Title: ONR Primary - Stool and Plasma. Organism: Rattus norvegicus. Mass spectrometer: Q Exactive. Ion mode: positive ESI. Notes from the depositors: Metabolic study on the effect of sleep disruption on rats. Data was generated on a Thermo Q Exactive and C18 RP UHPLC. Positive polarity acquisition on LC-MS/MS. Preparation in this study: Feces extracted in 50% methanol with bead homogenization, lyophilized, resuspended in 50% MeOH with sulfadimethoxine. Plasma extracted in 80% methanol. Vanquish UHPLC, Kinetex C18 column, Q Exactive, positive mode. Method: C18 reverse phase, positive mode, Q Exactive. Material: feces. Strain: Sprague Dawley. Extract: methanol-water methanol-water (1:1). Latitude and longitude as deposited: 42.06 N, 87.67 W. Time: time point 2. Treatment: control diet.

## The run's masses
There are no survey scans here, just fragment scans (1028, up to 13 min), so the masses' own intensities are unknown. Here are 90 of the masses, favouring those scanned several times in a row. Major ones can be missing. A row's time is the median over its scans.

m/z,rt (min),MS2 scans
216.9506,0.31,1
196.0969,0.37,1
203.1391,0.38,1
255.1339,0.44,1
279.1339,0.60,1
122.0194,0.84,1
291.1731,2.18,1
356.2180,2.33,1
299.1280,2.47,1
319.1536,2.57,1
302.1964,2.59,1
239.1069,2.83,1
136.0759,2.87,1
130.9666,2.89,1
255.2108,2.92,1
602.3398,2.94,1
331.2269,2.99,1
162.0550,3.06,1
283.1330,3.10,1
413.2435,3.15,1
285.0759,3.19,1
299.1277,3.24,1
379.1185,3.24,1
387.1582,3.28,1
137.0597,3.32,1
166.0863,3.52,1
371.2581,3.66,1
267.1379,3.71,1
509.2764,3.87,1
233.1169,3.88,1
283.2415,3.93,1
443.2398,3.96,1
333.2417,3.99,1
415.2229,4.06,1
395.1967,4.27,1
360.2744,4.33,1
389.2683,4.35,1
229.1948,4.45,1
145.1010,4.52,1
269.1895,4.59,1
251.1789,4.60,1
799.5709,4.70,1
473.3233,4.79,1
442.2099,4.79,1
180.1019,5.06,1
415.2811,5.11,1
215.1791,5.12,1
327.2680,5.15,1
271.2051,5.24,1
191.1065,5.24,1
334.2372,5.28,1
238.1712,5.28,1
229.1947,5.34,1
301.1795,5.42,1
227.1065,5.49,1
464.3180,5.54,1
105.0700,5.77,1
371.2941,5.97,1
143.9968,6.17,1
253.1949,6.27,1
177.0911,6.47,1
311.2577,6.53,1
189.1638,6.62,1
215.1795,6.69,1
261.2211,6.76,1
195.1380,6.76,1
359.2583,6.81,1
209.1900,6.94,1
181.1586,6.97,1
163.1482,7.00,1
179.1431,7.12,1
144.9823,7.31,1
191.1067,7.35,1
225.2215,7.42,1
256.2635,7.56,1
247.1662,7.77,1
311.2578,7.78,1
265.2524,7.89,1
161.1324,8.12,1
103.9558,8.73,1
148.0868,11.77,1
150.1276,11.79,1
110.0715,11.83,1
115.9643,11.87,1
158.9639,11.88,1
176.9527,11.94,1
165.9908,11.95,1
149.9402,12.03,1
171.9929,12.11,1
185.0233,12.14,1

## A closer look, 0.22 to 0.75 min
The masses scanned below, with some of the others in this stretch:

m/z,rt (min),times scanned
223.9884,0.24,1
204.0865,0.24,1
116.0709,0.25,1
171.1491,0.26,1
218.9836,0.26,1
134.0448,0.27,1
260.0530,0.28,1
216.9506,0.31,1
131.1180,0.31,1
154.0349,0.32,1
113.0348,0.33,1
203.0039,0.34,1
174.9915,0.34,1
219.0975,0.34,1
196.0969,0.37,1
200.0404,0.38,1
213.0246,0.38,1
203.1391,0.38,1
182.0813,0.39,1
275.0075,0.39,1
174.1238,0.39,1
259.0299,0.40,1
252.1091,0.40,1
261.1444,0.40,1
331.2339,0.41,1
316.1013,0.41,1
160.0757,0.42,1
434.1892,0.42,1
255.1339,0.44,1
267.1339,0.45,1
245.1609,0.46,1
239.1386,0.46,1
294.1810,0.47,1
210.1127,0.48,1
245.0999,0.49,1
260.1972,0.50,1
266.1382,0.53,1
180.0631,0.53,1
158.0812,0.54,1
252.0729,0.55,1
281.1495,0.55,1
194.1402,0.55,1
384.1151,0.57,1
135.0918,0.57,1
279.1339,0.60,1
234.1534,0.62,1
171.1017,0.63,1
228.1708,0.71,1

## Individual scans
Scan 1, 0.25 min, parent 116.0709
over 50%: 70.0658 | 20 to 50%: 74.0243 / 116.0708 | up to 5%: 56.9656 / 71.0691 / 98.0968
The ion is C5H10NO2+. May be an in-source fragment.
Peak assignments:
70.0658 C4H8N+
74.0243 C2H4NO2+
116.0708 C5H10NO2+ precursor

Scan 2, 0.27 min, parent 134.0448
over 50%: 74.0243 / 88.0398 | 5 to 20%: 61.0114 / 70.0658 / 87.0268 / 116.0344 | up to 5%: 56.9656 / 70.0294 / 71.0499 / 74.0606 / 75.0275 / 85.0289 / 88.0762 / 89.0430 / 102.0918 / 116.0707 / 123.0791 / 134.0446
Level 2: Aspartic acid | C4H7NO4 | [M+H]+ | NC(CC(=O)O)C(=O)O Isomers are not excluded. (Organic acids and derivatives > Carboxylic acids and derivatives).
Peak assignments:
70.0294 C3H4NO+
74.0243 C2H4NO2+
88.0398 C3H6NO2+
116.0344 C4H6NO3+
134.0446 C4H8NO4+ precursor

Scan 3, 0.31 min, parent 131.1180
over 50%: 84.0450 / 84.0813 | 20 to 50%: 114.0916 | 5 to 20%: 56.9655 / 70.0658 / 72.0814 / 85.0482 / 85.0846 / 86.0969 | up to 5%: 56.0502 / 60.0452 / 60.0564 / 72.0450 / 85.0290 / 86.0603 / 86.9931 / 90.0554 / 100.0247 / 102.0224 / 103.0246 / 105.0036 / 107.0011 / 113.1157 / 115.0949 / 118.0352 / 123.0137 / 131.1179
Likely formula C6H14N2O ([M+H]+, ion C6H15N2O+).
Peak assignments:
56.0502 C3H6N+
70.0658 C4H8N+
72.0450 C3H6NO+
72.0814 C4H10N+
84.0813 C5H10N+
86.0969 C5H12N+
114.0916 C6H12NO+
131.1179 C6H15N2O+ precursor
Possible structures for C6H14N2O [M+H]+ (probability):
38% N-acetylputrescine, CC(=O)NCCCCN
6% NCCCCNCC=O (in silico)
56% something else

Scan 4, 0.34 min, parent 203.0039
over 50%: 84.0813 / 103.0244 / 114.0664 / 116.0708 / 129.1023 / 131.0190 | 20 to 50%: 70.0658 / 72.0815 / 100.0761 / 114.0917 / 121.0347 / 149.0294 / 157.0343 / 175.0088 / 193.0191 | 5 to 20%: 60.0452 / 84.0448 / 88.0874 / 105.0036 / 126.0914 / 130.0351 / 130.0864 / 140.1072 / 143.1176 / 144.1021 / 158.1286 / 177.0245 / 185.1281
Losses from the precursor: CO to 175.0088.

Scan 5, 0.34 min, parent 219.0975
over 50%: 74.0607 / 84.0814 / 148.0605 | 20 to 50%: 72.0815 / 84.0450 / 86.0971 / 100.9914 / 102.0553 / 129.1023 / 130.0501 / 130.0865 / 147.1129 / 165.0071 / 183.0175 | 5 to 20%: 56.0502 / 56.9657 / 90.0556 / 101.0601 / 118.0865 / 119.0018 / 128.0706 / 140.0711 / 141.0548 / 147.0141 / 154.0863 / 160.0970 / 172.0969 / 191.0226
Likely formula C8H14N2O5 ([M+H]+, ion C8H15N2O5+).
Peak assignments:
56.0502 C3H6N+
72.0815 C4H10N+
74.0607 C3H8NO+
84.0450 C4H6NO+
84.0814 C5H10N+
86.0971 C5H12N+
90.0556 C3H8NO2+
101.0601 C5H9O2+
102.0553 C4H8NO2+
118.0865 C5H12NO2+
128.0706 C6H10NO2+
129.1023 C6H13N2O+
130.0501 C5H8NO3+
130.0865 C6H12NO2+
140.0711 C7H10NO2+
141.0548 C7H9O3+
147.1129 C6H15N2O2+
148.0605 C5H10NO4+
160.0970 C7H14NO3+

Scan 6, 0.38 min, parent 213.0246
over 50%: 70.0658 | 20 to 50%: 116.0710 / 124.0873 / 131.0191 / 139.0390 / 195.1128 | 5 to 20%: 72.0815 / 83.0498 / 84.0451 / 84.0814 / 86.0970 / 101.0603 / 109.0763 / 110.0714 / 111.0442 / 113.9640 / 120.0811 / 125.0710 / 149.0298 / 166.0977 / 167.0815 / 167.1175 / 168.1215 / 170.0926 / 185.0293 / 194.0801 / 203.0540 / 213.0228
No confident match or formula.

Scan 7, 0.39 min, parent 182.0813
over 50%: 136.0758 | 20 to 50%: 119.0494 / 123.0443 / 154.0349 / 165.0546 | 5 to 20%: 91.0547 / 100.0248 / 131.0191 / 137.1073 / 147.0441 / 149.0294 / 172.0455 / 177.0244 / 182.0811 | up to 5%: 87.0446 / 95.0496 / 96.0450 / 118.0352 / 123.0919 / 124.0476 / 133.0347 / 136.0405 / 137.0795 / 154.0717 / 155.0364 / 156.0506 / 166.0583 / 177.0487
Likely Tyrosine, NC(Cc1ccc(O)cc1)C(=O)O (C9H11NO3, [M+H]+).
Peak assignments:
91.0547 C7H7+ benzyl/tropylium
119.0494 C8H7O+
123.0443 C7H7O2+
136.0758 C8H10NO+ tyrosine immonium
147.0441 C9H7O2+
165.0546 C9H9O3+
182.0811 C9H12NO3+ precursor
Possible structures for C9H11NO3 [M+H]+ (probability):
81% Tyrosine, NC(Cc1ccc(O)cc1)C(=O)O
19% something else

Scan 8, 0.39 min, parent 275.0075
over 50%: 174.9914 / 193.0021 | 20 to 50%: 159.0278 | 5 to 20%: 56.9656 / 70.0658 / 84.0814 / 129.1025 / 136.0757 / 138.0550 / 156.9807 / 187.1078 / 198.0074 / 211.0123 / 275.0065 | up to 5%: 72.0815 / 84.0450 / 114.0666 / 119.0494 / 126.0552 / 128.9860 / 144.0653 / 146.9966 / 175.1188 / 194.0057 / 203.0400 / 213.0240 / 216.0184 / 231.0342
Likely metal adduct ion. This scan alone may not settle the call.

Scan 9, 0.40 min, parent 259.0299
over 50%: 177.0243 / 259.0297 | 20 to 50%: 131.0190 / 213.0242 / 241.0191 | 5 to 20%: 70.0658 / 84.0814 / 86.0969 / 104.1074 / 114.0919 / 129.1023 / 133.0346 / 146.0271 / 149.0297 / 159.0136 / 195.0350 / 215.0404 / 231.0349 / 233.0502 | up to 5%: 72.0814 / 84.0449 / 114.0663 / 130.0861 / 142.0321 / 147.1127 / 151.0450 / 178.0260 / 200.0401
Losses from the precursor: H2O to 241.0191, CO to 231.0349, CO2 to 215.0404, CH2O2 to 213.0242.

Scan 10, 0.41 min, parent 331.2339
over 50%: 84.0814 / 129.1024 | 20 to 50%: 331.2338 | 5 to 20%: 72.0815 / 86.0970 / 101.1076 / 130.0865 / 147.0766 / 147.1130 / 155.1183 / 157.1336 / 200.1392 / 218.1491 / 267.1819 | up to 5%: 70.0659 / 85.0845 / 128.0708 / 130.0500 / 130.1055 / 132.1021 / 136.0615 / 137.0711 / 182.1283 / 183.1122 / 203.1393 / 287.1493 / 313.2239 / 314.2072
Tentatively Lys-Ala-Leu, CC(C)CC(NC(=O)C(C)NC(=O)C(N)CCCCN)C(=O)O or a related isomer (C15H30N4O4, [M+H]+). Class: Polypeptides.
Peak assignments:
72.0815 C4H10N+
84.0814 C5H10N+
86.0970 C5H12N+
101.1076 C5H13N2+
129.1024 C6H13N2O+
130.0865 C6H12NO2+
147.0766 C5H11N2O3+
147.1130 C6H15N2O2+
155.1183 C8H15N2O+
157.1336 C8H17N2O+
200.1392 C9H18N3O2+
267.1819 C13H23N4O2+
331.2338 C15H31N4O4+ precursor

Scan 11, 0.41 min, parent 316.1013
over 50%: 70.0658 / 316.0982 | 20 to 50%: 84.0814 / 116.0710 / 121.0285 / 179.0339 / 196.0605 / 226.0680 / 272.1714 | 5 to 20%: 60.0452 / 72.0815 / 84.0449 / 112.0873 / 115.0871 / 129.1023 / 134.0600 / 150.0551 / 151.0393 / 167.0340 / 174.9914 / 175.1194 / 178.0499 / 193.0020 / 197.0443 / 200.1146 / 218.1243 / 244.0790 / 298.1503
Losses from the precursor: H3PO4 to 218.1243. Fragments with one fitting formula: 129.1023 C6H13N2O+, 116.0710 C5H10NO2+, 115.0871 C5H11N2O+, 112.0873 C5H10N3+, 84.0814 C5H10N+, 84.0449 C4H6NO+. Possible markers: 84.0814 (lysine or pipecolate immonium), 84.0449 (glutamate or glutamine fragment).

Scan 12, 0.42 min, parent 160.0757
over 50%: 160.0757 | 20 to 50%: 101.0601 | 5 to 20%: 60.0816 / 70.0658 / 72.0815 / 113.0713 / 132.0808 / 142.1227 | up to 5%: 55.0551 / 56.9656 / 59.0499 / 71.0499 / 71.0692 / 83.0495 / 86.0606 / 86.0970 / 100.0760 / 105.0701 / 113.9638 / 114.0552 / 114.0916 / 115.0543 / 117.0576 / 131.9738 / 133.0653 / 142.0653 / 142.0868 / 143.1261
Likely formula C10H9NO ([M+H]+, ion C10H10NO+).

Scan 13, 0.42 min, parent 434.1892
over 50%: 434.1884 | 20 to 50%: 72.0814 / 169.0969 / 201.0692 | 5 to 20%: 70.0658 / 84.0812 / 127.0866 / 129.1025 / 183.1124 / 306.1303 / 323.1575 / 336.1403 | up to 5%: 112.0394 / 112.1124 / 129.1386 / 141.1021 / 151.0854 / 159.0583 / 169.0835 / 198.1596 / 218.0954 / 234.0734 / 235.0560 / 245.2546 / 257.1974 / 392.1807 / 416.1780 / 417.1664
Likely formula C17H31N5O4S2 ([M+H]+, ion C17H32N5O4S2+). Class: Carboxylic acids and derivatives.
Peak assignments:
70.0658 C4H8N+
72.0814 C4H10N+
84.0812 C5H10N+
112.0394 C5H6NO2+
112.1124 C7H14N+
127.0866 C6H11N2O+
129.1025 C6H13N2O+
129.1386 C7H17N2+
141.1021 C7H13N2O+
159.0583 C6H11N2OS+
169.0969 C8H13N2O2+
183.1124 C9H15N2O2+
198.1596 C10H20N3O+
201.0692 C8H13N2O2S+
218.0954 C8H16N3O2S+
234.0734 C8H16N3OS2+
257.1974 C12H25N4O2+
306.1303 C12H24N3O2S2+
323.1575 C12H27N4O2S2+
336.1403 C13H26N3O3S2+
416.1780 C17H30N5O3S2+
434.1884 C17H32N5O4S2+ precursor

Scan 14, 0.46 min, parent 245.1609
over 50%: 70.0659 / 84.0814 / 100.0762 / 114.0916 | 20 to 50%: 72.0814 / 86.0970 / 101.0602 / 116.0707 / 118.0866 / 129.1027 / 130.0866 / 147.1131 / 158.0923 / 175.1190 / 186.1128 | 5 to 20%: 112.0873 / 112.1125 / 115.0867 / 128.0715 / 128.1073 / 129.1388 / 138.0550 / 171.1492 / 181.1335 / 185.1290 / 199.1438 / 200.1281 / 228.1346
Losses from the precursor: NH3 to 228.1346. Fragments with one fitting formula: 171.1492 C9H19N2O+, 158.0923 C6H12N3O2+, 147.1131 C6H15N2O2+, 130.0866 C6H12NO2+, 129.1388 C7H17N2+, 129.1027 C6H13N2O+, 128.1073 C7H14NO+, 118.0866 C5H12NO2+, 116.0707 C5H10NO2+, 115.0867 C5H11N2O+, 114.0916 C6H12NO+, 112.1125 C7H14N+, 112.0873 C5H10N3+, 100.0762 C5H10NO+, 86.0970 C5H12N+, 84.0814 C5H10N+. Possible markers: 86.0970 (leucine or isoleucine immonium), 84.0814 (lysine or pipecolate immonium).

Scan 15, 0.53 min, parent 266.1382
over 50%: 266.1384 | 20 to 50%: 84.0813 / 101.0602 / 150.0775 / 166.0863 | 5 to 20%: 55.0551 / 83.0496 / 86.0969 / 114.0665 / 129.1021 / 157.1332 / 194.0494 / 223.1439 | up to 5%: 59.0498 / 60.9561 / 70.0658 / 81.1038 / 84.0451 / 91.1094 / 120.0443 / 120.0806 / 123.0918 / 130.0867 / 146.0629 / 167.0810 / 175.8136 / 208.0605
The ion is C14H20NO4+.
Peak assignments:
55.0551 C4H7+
59.0498 C3H7O+
70.0658 C4H8N+
83.0496 C5H7O+
84.0451 C4H6NO+
84.0813 C5H10N+
86.0969 C5H12N+
101.0602 C5H9O2+
120.0443 C7H6NO+
120.0806 C8H10N+
130.0867 C6H12NO2+
166.0863 C9H12NO2+
208.0605 C10H10NO4+
266.1384 C14H20NO4+ precursor

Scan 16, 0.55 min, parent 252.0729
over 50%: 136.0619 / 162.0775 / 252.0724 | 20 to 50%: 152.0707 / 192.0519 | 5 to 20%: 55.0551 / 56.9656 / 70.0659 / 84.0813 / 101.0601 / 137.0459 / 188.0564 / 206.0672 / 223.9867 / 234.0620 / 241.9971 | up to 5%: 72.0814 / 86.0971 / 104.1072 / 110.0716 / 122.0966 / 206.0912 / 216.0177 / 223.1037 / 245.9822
The ion is C9H10N5O4+. Class: Carboxylic acids and derivatives.
Peak assignments:
55.0551 C4H7+
110.0716 C5H8N3+
136.0619 C5H6N5+
137.0459 C5H5N4O+
162.0775 C7H8N5+
188.0564 C8H6N5O+
192.0519 C7H6N5O2+
206.0672 C8H8N5O2+
234.0620 C9H8N5O3+
252.0724 C9H10N5O4+ precursor

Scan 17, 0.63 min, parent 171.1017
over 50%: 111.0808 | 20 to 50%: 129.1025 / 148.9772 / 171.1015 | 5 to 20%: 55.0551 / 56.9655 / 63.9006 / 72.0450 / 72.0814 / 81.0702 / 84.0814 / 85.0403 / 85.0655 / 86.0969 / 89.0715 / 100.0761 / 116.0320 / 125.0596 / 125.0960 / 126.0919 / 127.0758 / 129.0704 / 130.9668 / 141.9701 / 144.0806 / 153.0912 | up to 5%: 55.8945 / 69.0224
Losses from the precursor: H2O to 153.0912, C2H4O2 to 111.0808. Fragments with one fitting formula: 129.1025 C6H13N2O+, 127.0758 C7H11O2+, 126.0919 C7H12NO+, 125.0960 C8H13O+, 125.0596 C7H9O2+, 111.0808 C7H11O+, 100.0761 C5H10NO+, 81.0702 C6H9+.

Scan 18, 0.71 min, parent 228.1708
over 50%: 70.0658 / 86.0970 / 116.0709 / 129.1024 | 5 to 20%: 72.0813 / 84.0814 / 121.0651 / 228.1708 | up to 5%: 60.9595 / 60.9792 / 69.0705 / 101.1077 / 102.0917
Tentative composition C11H22N3O2+. Class: Carboxylic acids and derivatives.
Peak assignments:
69.0705 C5H9+
70.0658 C4H8N+
72.0813 C4H10N+
84.0814 C5H10N+
86.0970 C5H12N+
101.1077 C5H13N2+
116.0709 C5H10NO2+
121.0651 C8H9O+
129.1024 C6H13N2O+
228.1708 C11H22N3O2+ precursor

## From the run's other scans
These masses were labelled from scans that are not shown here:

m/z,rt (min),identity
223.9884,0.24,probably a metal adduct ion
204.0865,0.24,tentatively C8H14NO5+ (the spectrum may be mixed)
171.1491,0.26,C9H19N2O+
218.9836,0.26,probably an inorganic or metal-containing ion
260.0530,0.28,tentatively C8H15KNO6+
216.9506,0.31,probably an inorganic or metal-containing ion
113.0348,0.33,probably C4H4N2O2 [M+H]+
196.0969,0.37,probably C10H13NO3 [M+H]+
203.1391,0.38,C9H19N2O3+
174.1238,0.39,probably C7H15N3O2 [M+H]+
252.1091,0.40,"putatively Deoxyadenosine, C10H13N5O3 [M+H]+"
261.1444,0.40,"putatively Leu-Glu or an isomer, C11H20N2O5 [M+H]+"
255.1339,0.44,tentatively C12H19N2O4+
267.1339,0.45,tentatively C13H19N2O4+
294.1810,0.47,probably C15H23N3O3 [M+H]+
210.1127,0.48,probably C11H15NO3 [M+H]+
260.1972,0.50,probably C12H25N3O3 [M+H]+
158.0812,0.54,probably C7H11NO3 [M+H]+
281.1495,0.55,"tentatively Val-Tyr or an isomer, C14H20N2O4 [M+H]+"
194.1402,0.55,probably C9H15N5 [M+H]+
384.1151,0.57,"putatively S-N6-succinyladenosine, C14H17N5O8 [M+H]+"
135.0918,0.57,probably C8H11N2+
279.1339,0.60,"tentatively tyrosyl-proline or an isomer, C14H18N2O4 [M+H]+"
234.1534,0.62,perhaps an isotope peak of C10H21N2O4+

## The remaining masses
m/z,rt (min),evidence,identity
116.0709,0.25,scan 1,C5H10NO2+
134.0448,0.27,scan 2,"putatively Aspartic acid, C4H7NO4 [M+H]+"
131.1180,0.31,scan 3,probably C6H14N2O [M+H]+
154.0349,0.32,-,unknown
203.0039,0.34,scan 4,unknown
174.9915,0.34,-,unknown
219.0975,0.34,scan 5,probably C8H14N2O5 [M+H]+
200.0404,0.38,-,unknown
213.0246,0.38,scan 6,unknown
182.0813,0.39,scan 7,"likely Tyrosine, C9H11NO3 [M+H]+"
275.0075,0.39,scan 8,probably a metal adduct ion
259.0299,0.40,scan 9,unknown
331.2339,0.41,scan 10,"tentatively Lys-Ala-Leu or an isomer, C15H30N4O4 [M+H]+"
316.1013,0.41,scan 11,unknown
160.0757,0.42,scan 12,probably C10H9NO [M+H]+
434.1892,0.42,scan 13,probably C17H31N5O4S2 [M+H]+
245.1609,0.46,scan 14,unknown
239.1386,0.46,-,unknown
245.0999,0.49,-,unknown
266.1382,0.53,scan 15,C14H20NO4+
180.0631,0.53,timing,probably [M+Na]+ of the molecule that gives 158.0812 (C7H11NO3)
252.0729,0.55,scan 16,C9H10N5O4+
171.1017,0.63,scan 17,unknown
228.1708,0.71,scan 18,tentatively C11H22N3O2+

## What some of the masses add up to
- At 0.54 min, 2 masses probably come from one molecule, C7H11NO3: 158.0812 [M+H]+ and 180.0631 [M+Na]+.